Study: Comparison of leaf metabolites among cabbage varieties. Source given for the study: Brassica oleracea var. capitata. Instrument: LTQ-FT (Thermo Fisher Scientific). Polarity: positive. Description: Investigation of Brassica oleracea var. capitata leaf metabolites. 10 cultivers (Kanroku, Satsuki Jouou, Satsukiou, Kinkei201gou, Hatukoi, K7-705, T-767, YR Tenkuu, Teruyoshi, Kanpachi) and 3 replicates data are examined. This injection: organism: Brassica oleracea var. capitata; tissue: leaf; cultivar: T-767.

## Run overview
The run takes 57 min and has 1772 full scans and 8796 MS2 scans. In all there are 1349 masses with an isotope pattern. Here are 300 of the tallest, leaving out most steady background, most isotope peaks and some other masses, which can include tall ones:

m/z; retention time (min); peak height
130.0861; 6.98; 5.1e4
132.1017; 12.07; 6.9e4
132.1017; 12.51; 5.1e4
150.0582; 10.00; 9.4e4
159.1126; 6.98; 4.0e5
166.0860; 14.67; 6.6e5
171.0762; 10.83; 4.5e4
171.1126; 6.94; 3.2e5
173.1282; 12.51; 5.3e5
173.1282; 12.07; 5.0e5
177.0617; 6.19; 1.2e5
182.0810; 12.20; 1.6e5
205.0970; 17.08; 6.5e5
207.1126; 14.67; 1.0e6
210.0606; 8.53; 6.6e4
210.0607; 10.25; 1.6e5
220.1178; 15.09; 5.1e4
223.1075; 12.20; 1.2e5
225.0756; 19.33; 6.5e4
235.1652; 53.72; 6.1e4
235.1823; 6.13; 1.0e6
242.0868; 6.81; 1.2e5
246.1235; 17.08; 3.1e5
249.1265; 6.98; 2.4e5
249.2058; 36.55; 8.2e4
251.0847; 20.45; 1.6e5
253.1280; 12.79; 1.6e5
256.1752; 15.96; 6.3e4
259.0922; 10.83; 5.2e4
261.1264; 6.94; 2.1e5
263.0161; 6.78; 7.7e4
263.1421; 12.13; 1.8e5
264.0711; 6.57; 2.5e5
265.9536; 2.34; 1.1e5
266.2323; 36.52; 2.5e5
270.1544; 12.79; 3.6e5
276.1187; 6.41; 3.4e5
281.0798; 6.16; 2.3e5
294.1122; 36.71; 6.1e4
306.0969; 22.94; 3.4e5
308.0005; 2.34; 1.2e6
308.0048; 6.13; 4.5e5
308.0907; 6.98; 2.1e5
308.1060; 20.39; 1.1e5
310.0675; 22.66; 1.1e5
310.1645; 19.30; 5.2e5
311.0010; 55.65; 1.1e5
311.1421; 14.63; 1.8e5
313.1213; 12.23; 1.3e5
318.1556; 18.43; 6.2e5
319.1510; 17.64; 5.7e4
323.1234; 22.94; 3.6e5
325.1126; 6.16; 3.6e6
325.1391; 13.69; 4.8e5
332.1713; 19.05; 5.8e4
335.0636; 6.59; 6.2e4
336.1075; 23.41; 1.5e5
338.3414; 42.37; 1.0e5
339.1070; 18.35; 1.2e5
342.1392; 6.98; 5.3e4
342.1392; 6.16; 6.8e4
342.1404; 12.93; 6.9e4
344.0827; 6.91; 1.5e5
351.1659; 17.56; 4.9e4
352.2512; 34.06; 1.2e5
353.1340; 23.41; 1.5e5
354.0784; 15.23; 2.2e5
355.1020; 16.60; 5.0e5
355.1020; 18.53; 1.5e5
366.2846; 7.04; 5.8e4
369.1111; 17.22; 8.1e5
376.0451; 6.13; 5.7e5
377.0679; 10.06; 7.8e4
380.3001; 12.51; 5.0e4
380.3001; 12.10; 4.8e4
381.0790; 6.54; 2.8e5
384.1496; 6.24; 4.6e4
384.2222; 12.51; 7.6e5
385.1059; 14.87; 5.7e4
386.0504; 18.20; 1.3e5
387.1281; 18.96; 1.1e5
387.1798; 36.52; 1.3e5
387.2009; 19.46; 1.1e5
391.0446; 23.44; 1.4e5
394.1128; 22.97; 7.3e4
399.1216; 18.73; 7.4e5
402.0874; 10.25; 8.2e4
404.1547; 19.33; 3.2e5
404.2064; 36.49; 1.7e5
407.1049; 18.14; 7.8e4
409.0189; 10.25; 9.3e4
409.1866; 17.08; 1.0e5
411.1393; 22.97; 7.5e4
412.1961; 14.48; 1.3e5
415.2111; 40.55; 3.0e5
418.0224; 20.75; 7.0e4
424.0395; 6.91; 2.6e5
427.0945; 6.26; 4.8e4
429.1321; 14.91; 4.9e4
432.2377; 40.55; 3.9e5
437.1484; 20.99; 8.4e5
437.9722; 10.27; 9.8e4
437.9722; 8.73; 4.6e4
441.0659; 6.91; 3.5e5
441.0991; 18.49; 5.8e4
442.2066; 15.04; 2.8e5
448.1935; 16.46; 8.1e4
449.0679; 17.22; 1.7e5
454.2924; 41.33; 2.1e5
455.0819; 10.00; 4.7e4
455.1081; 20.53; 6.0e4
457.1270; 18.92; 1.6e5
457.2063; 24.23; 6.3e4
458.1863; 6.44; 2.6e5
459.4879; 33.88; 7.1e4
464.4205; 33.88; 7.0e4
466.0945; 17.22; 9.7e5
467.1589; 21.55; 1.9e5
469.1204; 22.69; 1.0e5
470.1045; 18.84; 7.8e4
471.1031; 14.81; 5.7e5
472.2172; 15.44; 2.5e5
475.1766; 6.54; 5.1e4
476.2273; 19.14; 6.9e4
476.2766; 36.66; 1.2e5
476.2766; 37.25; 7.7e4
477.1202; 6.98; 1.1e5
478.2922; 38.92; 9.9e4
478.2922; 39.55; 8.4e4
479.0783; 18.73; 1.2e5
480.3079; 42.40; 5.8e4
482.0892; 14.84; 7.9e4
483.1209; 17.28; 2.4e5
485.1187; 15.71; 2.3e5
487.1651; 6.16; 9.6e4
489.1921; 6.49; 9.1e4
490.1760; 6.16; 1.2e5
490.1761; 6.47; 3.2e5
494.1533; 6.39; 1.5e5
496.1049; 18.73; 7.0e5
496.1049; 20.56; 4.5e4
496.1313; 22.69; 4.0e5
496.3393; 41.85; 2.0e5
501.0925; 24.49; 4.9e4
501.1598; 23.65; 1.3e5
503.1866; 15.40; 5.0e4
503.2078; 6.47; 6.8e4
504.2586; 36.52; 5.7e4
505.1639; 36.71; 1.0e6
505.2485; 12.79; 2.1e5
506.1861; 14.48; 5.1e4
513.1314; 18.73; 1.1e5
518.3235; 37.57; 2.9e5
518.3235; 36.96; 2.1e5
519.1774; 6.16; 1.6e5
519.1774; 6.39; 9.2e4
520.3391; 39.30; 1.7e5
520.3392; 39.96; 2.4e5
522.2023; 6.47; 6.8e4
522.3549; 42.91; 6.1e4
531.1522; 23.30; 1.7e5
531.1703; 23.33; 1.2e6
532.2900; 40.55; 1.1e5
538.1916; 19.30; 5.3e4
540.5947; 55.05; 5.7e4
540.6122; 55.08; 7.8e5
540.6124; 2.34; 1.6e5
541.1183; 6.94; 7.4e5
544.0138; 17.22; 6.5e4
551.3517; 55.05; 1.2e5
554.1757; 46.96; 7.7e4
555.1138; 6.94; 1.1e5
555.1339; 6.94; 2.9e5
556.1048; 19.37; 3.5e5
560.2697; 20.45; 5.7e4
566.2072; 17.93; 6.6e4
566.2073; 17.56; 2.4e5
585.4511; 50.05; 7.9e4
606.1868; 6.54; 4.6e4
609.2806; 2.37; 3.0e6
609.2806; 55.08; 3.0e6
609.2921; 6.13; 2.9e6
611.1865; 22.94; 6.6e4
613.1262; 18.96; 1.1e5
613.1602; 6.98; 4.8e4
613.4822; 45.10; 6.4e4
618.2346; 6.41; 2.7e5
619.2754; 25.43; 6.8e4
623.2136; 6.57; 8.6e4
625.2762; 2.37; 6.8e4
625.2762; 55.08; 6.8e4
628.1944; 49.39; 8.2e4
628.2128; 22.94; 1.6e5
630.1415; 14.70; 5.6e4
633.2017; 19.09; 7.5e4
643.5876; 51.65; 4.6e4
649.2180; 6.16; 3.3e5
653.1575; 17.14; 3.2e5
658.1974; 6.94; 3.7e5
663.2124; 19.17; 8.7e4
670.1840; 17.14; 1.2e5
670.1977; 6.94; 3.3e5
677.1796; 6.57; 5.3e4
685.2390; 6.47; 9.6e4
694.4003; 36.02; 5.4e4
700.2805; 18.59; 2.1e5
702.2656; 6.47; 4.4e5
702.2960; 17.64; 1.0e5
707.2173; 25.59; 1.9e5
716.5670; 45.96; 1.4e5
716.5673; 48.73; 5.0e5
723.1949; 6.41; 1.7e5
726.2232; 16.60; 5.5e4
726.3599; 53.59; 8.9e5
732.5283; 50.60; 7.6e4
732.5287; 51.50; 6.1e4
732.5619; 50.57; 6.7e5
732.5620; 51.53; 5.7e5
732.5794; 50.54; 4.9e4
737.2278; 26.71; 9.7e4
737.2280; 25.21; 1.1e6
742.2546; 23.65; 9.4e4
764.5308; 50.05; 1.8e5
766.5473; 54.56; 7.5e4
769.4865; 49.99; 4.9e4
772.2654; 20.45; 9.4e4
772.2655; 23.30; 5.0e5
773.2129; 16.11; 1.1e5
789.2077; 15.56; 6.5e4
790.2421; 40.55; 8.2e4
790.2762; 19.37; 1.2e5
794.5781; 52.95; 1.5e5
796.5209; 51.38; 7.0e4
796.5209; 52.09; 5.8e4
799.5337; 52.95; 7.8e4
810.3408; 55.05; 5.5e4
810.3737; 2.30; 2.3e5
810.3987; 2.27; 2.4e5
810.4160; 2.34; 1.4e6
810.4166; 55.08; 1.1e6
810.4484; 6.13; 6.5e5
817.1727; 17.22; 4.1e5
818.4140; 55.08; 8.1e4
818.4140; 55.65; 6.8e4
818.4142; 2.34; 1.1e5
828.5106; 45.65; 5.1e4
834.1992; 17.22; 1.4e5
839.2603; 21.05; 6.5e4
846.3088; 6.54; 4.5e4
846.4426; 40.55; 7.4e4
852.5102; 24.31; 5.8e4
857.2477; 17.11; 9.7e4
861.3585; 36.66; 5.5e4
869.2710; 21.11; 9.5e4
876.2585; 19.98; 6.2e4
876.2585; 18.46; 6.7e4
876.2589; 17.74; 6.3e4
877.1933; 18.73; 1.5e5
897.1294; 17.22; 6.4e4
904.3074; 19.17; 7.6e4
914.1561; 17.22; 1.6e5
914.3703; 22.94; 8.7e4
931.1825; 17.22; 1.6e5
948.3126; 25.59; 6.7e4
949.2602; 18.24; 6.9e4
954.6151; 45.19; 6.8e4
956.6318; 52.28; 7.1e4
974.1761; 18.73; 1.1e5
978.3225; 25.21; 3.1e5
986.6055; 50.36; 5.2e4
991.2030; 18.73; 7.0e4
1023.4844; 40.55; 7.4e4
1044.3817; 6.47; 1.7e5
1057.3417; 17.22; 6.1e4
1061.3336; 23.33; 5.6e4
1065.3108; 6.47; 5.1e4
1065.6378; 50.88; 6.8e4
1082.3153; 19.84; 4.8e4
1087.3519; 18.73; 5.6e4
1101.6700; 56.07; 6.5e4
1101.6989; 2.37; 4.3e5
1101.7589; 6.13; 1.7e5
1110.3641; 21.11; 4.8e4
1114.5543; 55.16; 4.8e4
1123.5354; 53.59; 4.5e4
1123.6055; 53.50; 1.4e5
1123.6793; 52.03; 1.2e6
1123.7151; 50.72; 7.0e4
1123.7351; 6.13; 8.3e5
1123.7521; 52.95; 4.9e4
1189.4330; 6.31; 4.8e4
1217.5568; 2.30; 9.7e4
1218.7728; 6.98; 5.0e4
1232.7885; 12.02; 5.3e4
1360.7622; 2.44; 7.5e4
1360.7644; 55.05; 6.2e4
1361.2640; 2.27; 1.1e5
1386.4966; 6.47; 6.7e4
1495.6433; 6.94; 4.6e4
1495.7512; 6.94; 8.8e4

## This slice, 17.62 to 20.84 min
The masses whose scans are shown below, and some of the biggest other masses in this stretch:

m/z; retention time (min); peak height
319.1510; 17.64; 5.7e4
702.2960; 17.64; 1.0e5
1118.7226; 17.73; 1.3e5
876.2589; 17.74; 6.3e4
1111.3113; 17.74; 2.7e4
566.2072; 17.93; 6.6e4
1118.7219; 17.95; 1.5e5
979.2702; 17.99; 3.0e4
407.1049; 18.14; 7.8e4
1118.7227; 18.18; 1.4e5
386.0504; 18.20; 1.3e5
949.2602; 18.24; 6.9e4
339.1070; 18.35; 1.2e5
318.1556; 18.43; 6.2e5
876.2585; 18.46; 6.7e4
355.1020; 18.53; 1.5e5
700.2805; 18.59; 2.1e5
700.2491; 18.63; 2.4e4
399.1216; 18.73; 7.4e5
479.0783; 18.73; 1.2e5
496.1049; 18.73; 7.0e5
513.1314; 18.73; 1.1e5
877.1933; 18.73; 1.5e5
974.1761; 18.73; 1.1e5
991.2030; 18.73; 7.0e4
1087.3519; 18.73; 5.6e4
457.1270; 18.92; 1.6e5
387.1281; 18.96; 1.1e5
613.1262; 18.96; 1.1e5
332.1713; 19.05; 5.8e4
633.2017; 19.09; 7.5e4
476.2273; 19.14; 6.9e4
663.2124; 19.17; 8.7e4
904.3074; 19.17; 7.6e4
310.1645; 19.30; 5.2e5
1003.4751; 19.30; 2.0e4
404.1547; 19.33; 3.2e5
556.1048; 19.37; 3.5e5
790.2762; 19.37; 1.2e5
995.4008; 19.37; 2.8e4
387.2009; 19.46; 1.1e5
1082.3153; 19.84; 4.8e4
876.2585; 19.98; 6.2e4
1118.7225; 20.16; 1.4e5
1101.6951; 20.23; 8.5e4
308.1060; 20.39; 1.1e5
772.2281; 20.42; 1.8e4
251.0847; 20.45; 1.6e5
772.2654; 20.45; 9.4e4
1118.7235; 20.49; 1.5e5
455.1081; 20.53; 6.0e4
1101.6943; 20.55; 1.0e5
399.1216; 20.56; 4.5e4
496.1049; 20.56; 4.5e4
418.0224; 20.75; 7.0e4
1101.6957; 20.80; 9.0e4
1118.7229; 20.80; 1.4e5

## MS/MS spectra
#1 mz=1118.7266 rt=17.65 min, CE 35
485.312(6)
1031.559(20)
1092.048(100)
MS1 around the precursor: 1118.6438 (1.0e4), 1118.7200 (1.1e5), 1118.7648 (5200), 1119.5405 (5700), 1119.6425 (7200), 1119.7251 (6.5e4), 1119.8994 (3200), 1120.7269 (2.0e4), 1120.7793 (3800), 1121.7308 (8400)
Ion formula probably C60H96N9O11+. This ion alone may not settle the call. Some main peaks are unassigned, so the spectrum may be mixed.

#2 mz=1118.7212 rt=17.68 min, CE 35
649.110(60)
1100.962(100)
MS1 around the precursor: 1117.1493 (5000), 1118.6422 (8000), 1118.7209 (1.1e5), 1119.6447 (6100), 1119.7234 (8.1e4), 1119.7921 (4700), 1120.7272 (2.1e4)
Ion formula probably C60H96N9O11+. This ion alone may not settle the call. Some main peaks are unassigned, so the spectrum may be mixed.

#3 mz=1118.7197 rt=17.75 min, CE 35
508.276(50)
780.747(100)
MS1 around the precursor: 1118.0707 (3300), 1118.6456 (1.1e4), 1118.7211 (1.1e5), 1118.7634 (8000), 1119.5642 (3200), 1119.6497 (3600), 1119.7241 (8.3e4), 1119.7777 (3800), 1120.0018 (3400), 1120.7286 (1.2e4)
Ion formula probably C60H96N9O11+. This ion alone may not settle the call.

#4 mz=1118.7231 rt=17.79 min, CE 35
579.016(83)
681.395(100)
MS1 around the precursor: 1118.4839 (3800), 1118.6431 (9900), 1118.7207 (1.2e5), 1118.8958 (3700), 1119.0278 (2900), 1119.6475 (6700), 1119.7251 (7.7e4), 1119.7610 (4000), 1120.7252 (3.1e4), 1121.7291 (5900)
Ion formula probably C60H96N9O11+. This ion alone may not settle the call.

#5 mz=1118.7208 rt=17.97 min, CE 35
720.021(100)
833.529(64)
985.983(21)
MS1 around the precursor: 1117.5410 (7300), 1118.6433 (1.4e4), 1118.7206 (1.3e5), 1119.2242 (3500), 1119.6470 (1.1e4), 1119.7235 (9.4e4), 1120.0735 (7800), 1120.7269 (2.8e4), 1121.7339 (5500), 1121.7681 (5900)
Ion formula probably C60H96N9O11+. This ion alone may not settle the call. Some main peaks are unassigned, so the spectrum may be mixed.

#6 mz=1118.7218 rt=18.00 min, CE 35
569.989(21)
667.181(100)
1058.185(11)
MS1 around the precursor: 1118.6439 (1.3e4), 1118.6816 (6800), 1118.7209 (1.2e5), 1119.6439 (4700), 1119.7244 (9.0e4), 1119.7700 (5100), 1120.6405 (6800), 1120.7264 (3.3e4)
Ion formula probably C60H96N9O11+. This ion alone may not settle the call. Some main peaks are unassigned, so the spectrum may be mixed.

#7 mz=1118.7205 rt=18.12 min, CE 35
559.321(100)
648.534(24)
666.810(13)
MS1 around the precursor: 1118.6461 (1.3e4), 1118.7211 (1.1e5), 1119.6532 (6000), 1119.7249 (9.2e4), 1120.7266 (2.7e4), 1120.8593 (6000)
Ion formula probably C60H96N9O11+. This ion alone may not settle the call. Some main peaks are unassigned, so the spectrum may be mixed.

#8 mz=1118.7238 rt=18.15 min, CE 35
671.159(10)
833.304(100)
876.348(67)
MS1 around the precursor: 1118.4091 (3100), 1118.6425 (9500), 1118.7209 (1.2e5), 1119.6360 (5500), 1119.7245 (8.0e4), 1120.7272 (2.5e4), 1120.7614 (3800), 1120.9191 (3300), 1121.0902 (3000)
Ion formula probably C60H96N9O11+. This ion alone may not settle the call. Some main peaks are unassigned, so the spectrum may be mixed.

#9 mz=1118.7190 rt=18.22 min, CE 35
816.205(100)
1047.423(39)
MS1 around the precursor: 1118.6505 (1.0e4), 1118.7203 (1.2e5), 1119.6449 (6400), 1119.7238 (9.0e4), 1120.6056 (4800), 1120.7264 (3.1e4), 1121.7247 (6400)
Ion formula probably C60H96N9O11+. This ion alone may not settle the call. Some main peaks are unassigned, so the spectrum may be mixed.

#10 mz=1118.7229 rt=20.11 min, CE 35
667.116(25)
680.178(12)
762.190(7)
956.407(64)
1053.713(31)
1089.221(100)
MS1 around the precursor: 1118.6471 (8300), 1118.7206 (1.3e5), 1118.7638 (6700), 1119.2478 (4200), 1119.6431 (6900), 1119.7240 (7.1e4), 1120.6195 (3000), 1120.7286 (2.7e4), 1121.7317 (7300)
Ion formula probably C60H96N9O11+. This ion alone may not settle the call. Some main peaks are unassigned, so the spectrum may be mixed.

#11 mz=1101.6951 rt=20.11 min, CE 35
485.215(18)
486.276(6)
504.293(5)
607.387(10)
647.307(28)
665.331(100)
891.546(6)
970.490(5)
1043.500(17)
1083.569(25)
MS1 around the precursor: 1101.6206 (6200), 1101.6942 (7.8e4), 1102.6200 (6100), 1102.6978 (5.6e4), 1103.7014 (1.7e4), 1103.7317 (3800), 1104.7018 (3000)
Tentatively Aureobasidin A, CCC(C)C1NC(=O)C2CCCN2C(=O)C(Cc2ccccc2)N(C)C(=O)C(Cc2ccccc2)NC(=O)C(C(C)C)N(C)C(=O)C(C(C)CC)OC(=O)C(C(C)(C)O)N(C)C(=O)C(CC(C)C)NC(=O)C(C(C)C)N(C)C1=O or a related isomer (C60H92N8O11, [M+H]+). This scan alone may not settle the call.

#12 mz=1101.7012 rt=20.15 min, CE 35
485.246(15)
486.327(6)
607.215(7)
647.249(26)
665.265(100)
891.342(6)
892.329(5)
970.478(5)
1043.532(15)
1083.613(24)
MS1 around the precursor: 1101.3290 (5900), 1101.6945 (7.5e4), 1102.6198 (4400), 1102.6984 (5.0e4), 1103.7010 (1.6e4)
Tentatively Aureobasidin A, CCC(C)C1NC(=O)C2CCCN2C(=O)C(Cc2ccccc2)N(C)C(=O)C(Cc2ccccc2)NC(=O)C(C(C)C)N(C)C(=O)C(C(C)CC)OC(=O)C(C(C)(C)O)N(C)C(=O)C(CC(C)C)NC(=O)C(C(C)C)N(C)C1=O or a related isomer (C60H92N8O11, [M+H]+). This scan alone may not settle the call.

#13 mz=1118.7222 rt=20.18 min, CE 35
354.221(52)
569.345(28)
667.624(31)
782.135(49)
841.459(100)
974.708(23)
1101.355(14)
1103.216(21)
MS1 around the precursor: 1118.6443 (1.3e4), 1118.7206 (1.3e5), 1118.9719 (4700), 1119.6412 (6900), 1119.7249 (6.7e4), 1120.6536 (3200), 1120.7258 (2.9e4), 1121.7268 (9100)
Ion formula probably C60H96N9O11+. This ion alone may not settle the call.

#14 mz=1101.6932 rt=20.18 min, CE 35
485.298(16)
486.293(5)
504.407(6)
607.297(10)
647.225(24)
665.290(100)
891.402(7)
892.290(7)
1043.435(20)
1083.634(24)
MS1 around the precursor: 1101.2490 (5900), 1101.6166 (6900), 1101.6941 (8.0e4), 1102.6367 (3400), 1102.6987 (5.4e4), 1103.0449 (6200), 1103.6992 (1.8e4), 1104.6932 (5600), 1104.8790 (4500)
Tentatively Aureobasidin A, CCC(C)C1NC(=O)C2CCCN2C(=O)C(Cc2ccccc2)N(C)C(=O)C(Cc2ccccc2)NC(=O)C(C(C)C)N(C)C(=O)C(C(C)CC)OC(=O)C(C(C)(C)O)N(C)C(=O)C(CC(C)C)NC(=O)C(C(C)C)N(C)C1=O or a related isomer (C60H92N8O11, [M+H]+). This scan alone may not settle the call.

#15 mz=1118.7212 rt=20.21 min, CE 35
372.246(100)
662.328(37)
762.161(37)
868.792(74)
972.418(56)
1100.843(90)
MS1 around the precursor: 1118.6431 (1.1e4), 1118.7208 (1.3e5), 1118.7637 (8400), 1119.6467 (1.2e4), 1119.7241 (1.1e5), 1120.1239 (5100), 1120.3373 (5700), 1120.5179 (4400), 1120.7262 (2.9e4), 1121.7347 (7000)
Ion formula probably C60H96N9O11+. This ion alone may not settle the call. Some main peaks are unassigned, so the spectrum may be mixed.

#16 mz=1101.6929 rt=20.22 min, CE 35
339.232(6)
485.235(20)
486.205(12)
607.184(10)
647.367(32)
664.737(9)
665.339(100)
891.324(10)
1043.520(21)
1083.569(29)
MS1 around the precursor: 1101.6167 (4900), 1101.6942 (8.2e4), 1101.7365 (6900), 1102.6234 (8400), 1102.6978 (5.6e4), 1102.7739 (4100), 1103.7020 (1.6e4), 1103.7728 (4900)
Tentatively Aureobasidin A, CCC(C)C1NC(=O)C2CCCN2C(=O)C(Cc2ccccc2)N(C)C(=O)C(Cc2ccccc2)NC(=O)C(C(C)C)N(C)C(=O)C(C(C)CC)OC(=O)C(C(C)(C)O)N(C)C(=O)C(CC(C)C)NC(=O)C(C(C)C)N(C)C1=O or a related isomer (C60H92N8O11, [M+H]+). This scan alone may not settle the call.

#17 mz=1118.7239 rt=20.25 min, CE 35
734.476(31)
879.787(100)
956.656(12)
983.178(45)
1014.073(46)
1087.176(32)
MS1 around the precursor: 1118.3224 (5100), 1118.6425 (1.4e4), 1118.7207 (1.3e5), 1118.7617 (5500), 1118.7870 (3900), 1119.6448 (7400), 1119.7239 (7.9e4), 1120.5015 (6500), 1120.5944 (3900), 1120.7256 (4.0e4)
Ion formula probably C60H96N9O11+. This ion alone may not settle the call. Some main peaks are unassigned, so the spectrum may be mixed.

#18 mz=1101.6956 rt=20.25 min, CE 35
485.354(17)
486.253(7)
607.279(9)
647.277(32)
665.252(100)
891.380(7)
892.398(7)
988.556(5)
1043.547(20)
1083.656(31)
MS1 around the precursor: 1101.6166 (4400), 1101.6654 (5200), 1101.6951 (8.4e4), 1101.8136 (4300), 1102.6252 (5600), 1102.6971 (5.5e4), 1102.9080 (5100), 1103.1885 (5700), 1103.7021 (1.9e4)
Tentatively Aureobasidin A, CCC(C)C1NC(=O)C2CCCN2C(=O)C(Cc2ccccc2)N(C)C(=O)C(Cc2ccccc2)NC(=O)C(C(C)C)N(C)C(=O)C(C(C)CC)OC(=O)C(C(C)(C)O)N(C)C(=O)C(CC(C)C)NC(=O)C(C(C)C)N(C)C1=O or a related isomer (C60H92N8O11, [M+H]+). This scan alone may not settle the call.

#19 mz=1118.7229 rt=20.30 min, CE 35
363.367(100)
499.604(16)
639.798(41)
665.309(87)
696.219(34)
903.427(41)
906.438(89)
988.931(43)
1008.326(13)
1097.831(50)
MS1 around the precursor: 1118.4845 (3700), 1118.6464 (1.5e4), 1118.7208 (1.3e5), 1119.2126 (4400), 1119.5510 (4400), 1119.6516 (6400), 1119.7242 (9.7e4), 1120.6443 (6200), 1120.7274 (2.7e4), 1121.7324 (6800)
Ion formula probably C60H96N9O11+. This ion alone may not settle the call. Some main peaks are unassigned, so the spectrum may be mixed.

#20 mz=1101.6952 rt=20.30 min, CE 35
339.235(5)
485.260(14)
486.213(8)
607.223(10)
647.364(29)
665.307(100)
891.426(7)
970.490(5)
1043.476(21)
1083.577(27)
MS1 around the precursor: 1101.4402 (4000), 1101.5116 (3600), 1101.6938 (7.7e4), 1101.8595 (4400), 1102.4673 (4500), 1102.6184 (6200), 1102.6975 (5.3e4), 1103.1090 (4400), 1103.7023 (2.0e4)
Tentatively Aureobasidin A, CCC(C)C1NC(=O)C2CCCN2C(=O)C(Cc2ccccc2)N(C)C(=O)C(Cc2ccccc2)NC(=O)C(C(C)C)N(C)C(=O)C(C(C)CC)OC(=O)C(C(C)(C)O)N(C)C(=O)C(CC(C)C)NC(=O)C(C(C)C)N(C)C1=O or a related isomer (C60H92N8O11, [M+H]+). This scan alone may not settle the call.

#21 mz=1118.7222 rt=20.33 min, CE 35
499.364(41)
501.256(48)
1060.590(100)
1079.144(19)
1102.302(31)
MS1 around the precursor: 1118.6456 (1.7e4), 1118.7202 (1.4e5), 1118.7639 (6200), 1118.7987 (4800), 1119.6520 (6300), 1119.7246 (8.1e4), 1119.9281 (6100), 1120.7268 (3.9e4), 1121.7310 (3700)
Ion formula probably C60H96N9O11+. This ion alone may not settle the call. Some main peaks are unassigned, so the spectrum may be mixed.

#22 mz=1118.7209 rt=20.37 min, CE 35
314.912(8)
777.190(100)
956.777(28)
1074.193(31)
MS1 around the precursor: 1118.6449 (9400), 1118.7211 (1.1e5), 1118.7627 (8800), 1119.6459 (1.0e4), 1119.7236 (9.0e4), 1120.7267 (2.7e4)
Ion formula probably C60H96N9O11+. This ion alone may not settle the call. Some main peaks are unassigned, so the spectrum may be mixed.

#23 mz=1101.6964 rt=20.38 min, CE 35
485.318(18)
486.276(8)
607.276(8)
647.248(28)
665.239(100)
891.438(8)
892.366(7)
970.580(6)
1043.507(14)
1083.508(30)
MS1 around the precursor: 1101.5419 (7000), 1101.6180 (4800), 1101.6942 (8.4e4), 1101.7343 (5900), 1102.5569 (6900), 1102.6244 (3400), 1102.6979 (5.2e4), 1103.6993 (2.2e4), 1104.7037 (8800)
Tentatively Aureobasidin A, CCC(C)C1NC(=O)C2CCCN2C(=O)C(Cc2ccccc2)N(C)C(=O)C(Cc2ccccc2)NC(=O)C(C(C)C)N(C)C(=O)C(C(C)CC)OC(=O)C(C(C)(C)O)N(C)C(=O)C(CC(C)C)NC(=O)C(C(C)C)N(C)C1=O or a related isomer (C60H92N8O11, [M+H]+). This scan alone may not settle the call.
Assigned peaks: 665.239 C33H37N4O11+

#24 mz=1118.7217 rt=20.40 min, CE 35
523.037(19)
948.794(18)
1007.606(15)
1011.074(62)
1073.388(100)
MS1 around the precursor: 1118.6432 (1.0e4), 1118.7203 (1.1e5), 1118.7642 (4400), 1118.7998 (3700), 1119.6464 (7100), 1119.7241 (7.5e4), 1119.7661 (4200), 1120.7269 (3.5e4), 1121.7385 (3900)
Ion formula probably C60H96N9O11+. This ion alone may not settle the call. Some main peaks are unassigned, so the spectrum may be mixed.

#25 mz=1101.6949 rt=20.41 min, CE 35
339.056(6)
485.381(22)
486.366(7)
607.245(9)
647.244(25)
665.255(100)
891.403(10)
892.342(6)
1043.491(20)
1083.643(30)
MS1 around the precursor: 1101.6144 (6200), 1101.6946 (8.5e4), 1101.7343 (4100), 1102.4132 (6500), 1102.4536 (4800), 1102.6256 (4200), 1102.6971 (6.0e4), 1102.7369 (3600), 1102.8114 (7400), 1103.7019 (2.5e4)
Tentatively Aureobasidin A, CCC(C)C1NC(=O)C2CCCN2C(=O)C(Cc2ccccc2)N(C)C(=O)C(Cc2ccccc2)NC(=O)C(C(C)C)N(C)C(=O)C(C(C)CC)OC(=O)C(C(C)(C)O)N(C)C(=O)C(CC(C)C)NC(=O)C(C(C)C)N(C)C1=O or a related isomer (C60H92N8O11, [M+H]+). Likely class: Peptidomimetics. This scan alone may not settle the call.
Assigned peaks: 665.255 C32H37N6O10+

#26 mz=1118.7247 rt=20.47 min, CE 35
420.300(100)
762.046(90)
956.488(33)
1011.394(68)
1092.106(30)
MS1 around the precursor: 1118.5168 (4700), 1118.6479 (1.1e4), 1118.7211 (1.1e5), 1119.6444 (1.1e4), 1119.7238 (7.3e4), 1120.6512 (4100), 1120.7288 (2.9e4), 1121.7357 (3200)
Ion formula probably C60H96N9O11+. This ion alone may not settle the call. Some main peaks are unassigned, so the spectrum may be mixed.

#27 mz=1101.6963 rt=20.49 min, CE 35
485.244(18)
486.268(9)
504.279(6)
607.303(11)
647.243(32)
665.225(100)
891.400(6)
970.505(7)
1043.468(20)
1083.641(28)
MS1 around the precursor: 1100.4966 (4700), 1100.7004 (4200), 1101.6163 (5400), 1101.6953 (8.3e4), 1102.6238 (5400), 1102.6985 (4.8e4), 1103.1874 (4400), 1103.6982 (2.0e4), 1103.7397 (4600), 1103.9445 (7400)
Tentatively Aureobasidin A, CCC(C)C1NC(=O)C2CCCN2C(=O)C(Cc2ccccc2)N(C)C(=O)C(Cc2ccccc2)NC(=O)C(C(C)C)N(C)C(=O)C(C(C)CC)OC(=O)C(C(C)(C)O)N(C)C(=O)C(CC(C)C)NC(=O)C(C(C)C)N(C)C1=O or a related isomer (C60H92N8O11, [M+H]+). This scan alone may not settle the call.
Assigned peaks: 665.225 C31H33N6O11+

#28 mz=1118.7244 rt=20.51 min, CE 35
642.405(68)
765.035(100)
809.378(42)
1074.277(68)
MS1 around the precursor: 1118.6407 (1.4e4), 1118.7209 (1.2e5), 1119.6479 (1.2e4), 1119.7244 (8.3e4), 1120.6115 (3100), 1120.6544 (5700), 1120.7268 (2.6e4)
Ion formula probably C60H96N9O11+. This ion alone may not settle the call. Some main peaks are unassigned, so the spectrum may be mixed.

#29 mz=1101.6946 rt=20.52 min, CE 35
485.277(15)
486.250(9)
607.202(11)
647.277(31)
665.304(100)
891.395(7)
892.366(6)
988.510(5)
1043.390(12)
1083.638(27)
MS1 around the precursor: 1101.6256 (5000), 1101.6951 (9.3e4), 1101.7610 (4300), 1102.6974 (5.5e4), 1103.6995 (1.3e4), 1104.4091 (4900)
Tentatively Aureobasidin A, CCC(C)C1NC(=O)C2CCCN2C(=O)C(Cc2ccccc2)N(C)C(=O)C(Cc2ccccc2)NC(=O)C(C(C)C)N(C)C(=O)C(C(C)CC)OC(=O)C(C(C)(C)O)N(C)C(=O)C(CC(C)C)NC(=O)C(C(C)C)N(C)C1=O or a related isomer (C60H92N8O11, [M+H]+). This scan alone may not settle the call.
Assigned peaks: 607.202 C30H31N4O10+

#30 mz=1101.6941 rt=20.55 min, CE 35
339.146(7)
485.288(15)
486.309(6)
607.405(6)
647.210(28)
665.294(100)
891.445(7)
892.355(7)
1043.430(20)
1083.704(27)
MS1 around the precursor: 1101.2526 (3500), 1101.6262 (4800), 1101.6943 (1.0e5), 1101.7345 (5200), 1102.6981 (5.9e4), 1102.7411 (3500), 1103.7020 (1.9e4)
Tentatively Aureobasidin A, CCC(C)C1NC(=O)C2CCCN2C(=O)C(Cc2ccccc2)N(C)C(=O)C(Cc2ccccc2)NC(=O)C(C(C)C)N(C)C(=O)C(C(C)CC)OC(=O)C(C(C)(C)O)N(C)C(=O)C(CC(C)C)NC(=O)C(C(C)C)N(C)C1=O or a related isomer (C60H92N8O11, [M+H]+). This scan alone may not settle the call.
Assigned peaks: 647.210 C31H31N6O10+

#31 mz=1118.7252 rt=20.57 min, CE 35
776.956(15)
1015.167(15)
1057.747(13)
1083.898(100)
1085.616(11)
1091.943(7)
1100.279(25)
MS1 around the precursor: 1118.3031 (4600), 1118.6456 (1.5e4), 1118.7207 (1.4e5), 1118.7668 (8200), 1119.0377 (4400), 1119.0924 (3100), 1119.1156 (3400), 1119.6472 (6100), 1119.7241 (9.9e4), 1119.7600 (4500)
Ion formula probably C60H96N9O11+. This ion alone may not settle the call. Some main peaks are unassigned, so the spectrum may be mixed.

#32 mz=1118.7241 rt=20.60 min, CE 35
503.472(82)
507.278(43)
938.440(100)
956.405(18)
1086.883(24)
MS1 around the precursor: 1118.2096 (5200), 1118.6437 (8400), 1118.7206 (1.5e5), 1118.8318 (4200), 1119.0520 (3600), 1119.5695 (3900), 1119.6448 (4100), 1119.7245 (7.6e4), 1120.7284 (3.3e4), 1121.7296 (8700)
Ion formula probably C60H96N9O11+. This ion alone may not settle the call. Some main peaks are unassigned, so the spectrum may be mixed.

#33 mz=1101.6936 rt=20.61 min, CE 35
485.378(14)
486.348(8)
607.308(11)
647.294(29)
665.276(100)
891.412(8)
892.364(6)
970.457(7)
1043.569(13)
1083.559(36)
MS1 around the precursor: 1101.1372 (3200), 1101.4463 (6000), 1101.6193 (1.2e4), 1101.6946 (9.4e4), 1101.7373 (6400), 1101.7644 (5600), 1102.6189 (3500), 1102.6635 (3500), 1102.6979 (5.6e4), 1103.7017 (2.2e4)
Tentatively Aureobasidin A, CCC(C)C1NC(=O)C2CCCN2C(=O)C(Cc2ccccc2)N(C)C(=O)C(Cc2ccccc2)NC(=O)C(C(C)C)N(C)C(=O)C(C(C)CC)OC(=O)C(C(C)(C)O)N(C)C(=O)C(CC(C)C)NC(=O)C(C(C)C)N(C)C1=O or a related isomer (C60H92N8O11, [M+H]+). Likely class: Peptidomimetics. This scan alone may not settle the call.

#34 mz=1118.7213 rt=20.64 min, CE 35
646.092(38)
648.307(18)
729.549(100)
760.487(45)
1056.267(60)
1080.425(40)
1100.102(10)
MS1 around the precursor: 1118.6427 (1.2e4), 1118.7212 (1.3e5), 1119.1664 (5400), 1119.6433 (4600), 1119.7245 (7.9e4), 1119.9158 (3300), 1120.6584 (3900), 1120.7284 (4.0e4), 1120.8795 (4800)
Ion formula probably C60H96N9O11+. This ion alone may not settle the call.

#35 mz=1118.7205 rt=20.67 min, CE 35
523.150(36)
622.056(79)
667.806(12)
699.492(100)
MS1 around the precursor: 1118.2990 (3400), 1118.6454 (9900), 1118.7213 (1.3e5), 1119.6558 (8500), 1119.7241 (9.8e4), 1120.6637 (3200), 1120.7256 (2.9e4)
Ion formula probably C60H96N9O11+. This ion alone may not settle the call. Some main peaks are unassigned, so the spectrum may be mixed.

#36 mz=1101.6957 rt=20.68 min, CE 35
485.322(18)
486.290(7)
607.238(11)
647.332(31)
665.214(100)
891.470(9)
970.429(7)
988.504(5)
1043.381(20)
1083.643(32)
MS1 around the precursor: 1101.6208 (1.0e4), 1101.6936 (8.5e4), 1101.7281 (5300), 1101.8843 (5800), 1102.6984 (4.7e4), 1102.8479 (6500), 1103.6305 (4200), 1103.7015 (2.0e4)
Tentatively Aureobasidin A, CCC(C)C1NC(=O)C2CCCN2C(=O)C(Cc2ccccc2)N(C)C(=O)C(Cc2ccccc2)NC(=O)C(C(C)C)N(C)C(=O)C(C(C)CC)OC(=O)C(C(C)(C)O)N(C)C(=O)C(CC(C)C)NC(=O)C(C(C)C)N(C)C1=O or a related isomer (C60H92N8O11, [M+H]+). This scan alone may not settle the call.

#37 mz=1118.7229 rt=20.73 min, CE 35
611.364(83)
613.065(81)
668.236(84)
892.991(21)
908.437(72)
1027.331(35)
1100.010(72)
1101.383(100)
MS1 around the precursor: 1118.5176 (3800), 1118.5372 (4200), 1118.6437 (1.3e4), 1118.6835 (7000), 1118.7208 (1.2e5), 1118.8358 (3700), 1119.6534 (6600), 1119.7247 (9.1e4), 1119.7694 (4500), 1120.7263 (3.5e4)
Ion formula probably C60H96N9O11+. This ion alone may not settle the call. Some main peaks are unassigned, so the spectrum may be mixed.

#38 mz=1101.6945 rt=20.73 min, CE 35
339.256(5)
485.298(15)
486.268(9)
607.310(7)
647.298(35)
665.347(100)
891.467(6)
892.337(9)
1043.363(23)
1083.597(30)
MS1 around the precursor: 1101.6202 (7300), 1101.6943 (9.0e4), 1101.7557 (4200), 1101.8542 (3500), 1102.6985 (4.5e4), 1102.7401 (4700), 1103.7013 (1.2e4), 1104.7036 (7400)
Tentatively Aureobasidin A, CCC(C)C1NC(=O)C2CCCN2C(=O)C(Cc2ccccc2)N(C)C(=O)C(Cc2ccccc2)NC(=O)C(C(C)C)N(C)C(=O)C(C(C)CC)OC(=O)C(C(C)(C)O)N(C)C(=O)C(CC(C)C)NC(=O)C(C(C)C)N(C)C1=O or a related isomer (C60H92N8O11, [M+H]+). This scan alone may not settle the call.
Assigned peaks: 339.256 C21H31N4+; 891.467 C45H63N8O11+

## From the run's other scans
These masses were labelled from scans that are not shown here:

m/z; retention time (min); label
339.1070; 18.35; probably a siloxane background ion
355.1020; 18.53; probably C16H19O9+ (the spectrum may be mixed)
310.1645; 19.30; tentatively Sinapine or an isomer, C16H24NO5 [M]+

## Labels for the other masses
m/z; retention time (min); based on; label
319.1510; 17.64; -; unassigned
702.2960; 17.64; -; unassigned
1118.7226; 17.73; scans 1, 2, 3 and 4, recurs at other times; tentatively C60H96N9O11+ (the spectrum may be mixed) (perhaps background, or a peak's tail)
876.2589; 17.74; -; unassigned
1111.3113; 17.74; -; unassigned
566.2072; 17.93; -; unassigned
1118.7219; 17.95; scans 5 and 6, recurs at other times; tentatively C60H96N9O11+ (the spectrum may be mixed) (perhaps background, or a peak's tail)
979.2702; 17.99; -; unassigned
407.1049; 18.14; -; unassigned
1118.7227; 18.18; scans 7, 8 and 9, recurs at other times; tentatively C60H96N9O11+ (the spectrum may be mixed) (perhaps background, or a peak's tail)
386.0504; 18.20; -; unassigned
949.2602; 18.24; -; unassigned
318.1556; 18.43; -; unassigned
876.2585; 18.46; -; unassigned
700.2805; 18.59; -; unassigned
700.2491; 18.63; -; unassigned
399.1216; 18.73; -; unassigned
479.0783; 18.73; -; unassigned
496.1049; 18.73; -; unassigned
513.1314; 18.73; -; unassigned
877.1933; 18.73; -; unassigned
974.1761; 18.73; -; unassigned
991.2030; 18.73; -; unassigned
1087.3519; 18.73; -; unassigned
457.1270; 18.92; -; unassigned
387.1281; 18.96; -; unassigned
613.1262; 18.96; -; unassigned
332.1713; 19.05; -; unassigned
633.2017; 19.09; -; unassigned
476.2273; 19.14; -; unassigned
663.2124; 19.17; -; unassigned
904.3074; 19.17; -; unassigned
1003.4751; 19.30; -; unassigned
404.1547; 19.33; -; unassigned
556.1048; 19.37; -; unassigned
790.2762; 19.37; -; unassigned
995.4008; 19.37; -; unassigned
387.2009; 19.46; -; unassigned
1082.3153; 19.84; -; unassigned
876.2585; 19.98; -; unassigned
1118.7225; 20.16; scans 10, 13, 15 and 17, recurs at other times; tentatively C60H96N9O11+ (the spectrum may be mixed) (perhaps background, or a peak's tail)
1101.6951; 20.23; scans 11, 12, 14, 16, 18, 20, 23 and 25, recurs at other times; tentatively Aureobasidin A or an isomer, C60H92N8O11 [M+H]+ (perhaps background, or a peak's tail)
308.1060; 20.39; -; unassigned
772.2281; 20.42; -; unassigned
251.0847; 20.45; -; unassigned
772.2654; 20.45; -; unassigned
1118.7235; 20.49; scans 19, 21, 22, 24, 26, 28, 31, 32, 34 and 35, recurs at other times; tentatively C60H96N9O11+ (the spectrum may be mixed) (perhaps background, or a peak's tail)
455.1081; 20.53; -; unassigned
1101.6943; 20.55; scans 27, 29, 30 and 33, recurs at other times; tentatively Aureobasidin A or an isomer, C60H92N8O11 [M+H]+ (perhaps background, or a peak's tail)
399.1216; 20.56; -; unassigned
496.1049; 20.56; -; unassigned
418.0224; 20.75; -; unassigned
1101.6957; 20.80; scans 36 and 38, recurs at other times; tentatively Aureobasidin A or an isomer, C60H92N8O11 [M+H]+ (perhaps background, or a peak's tail)
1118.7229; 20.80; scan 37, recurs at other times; tentatively C60H96N9O11+ (the spectrum may be mixed) (perhaps background, or a peak's tail)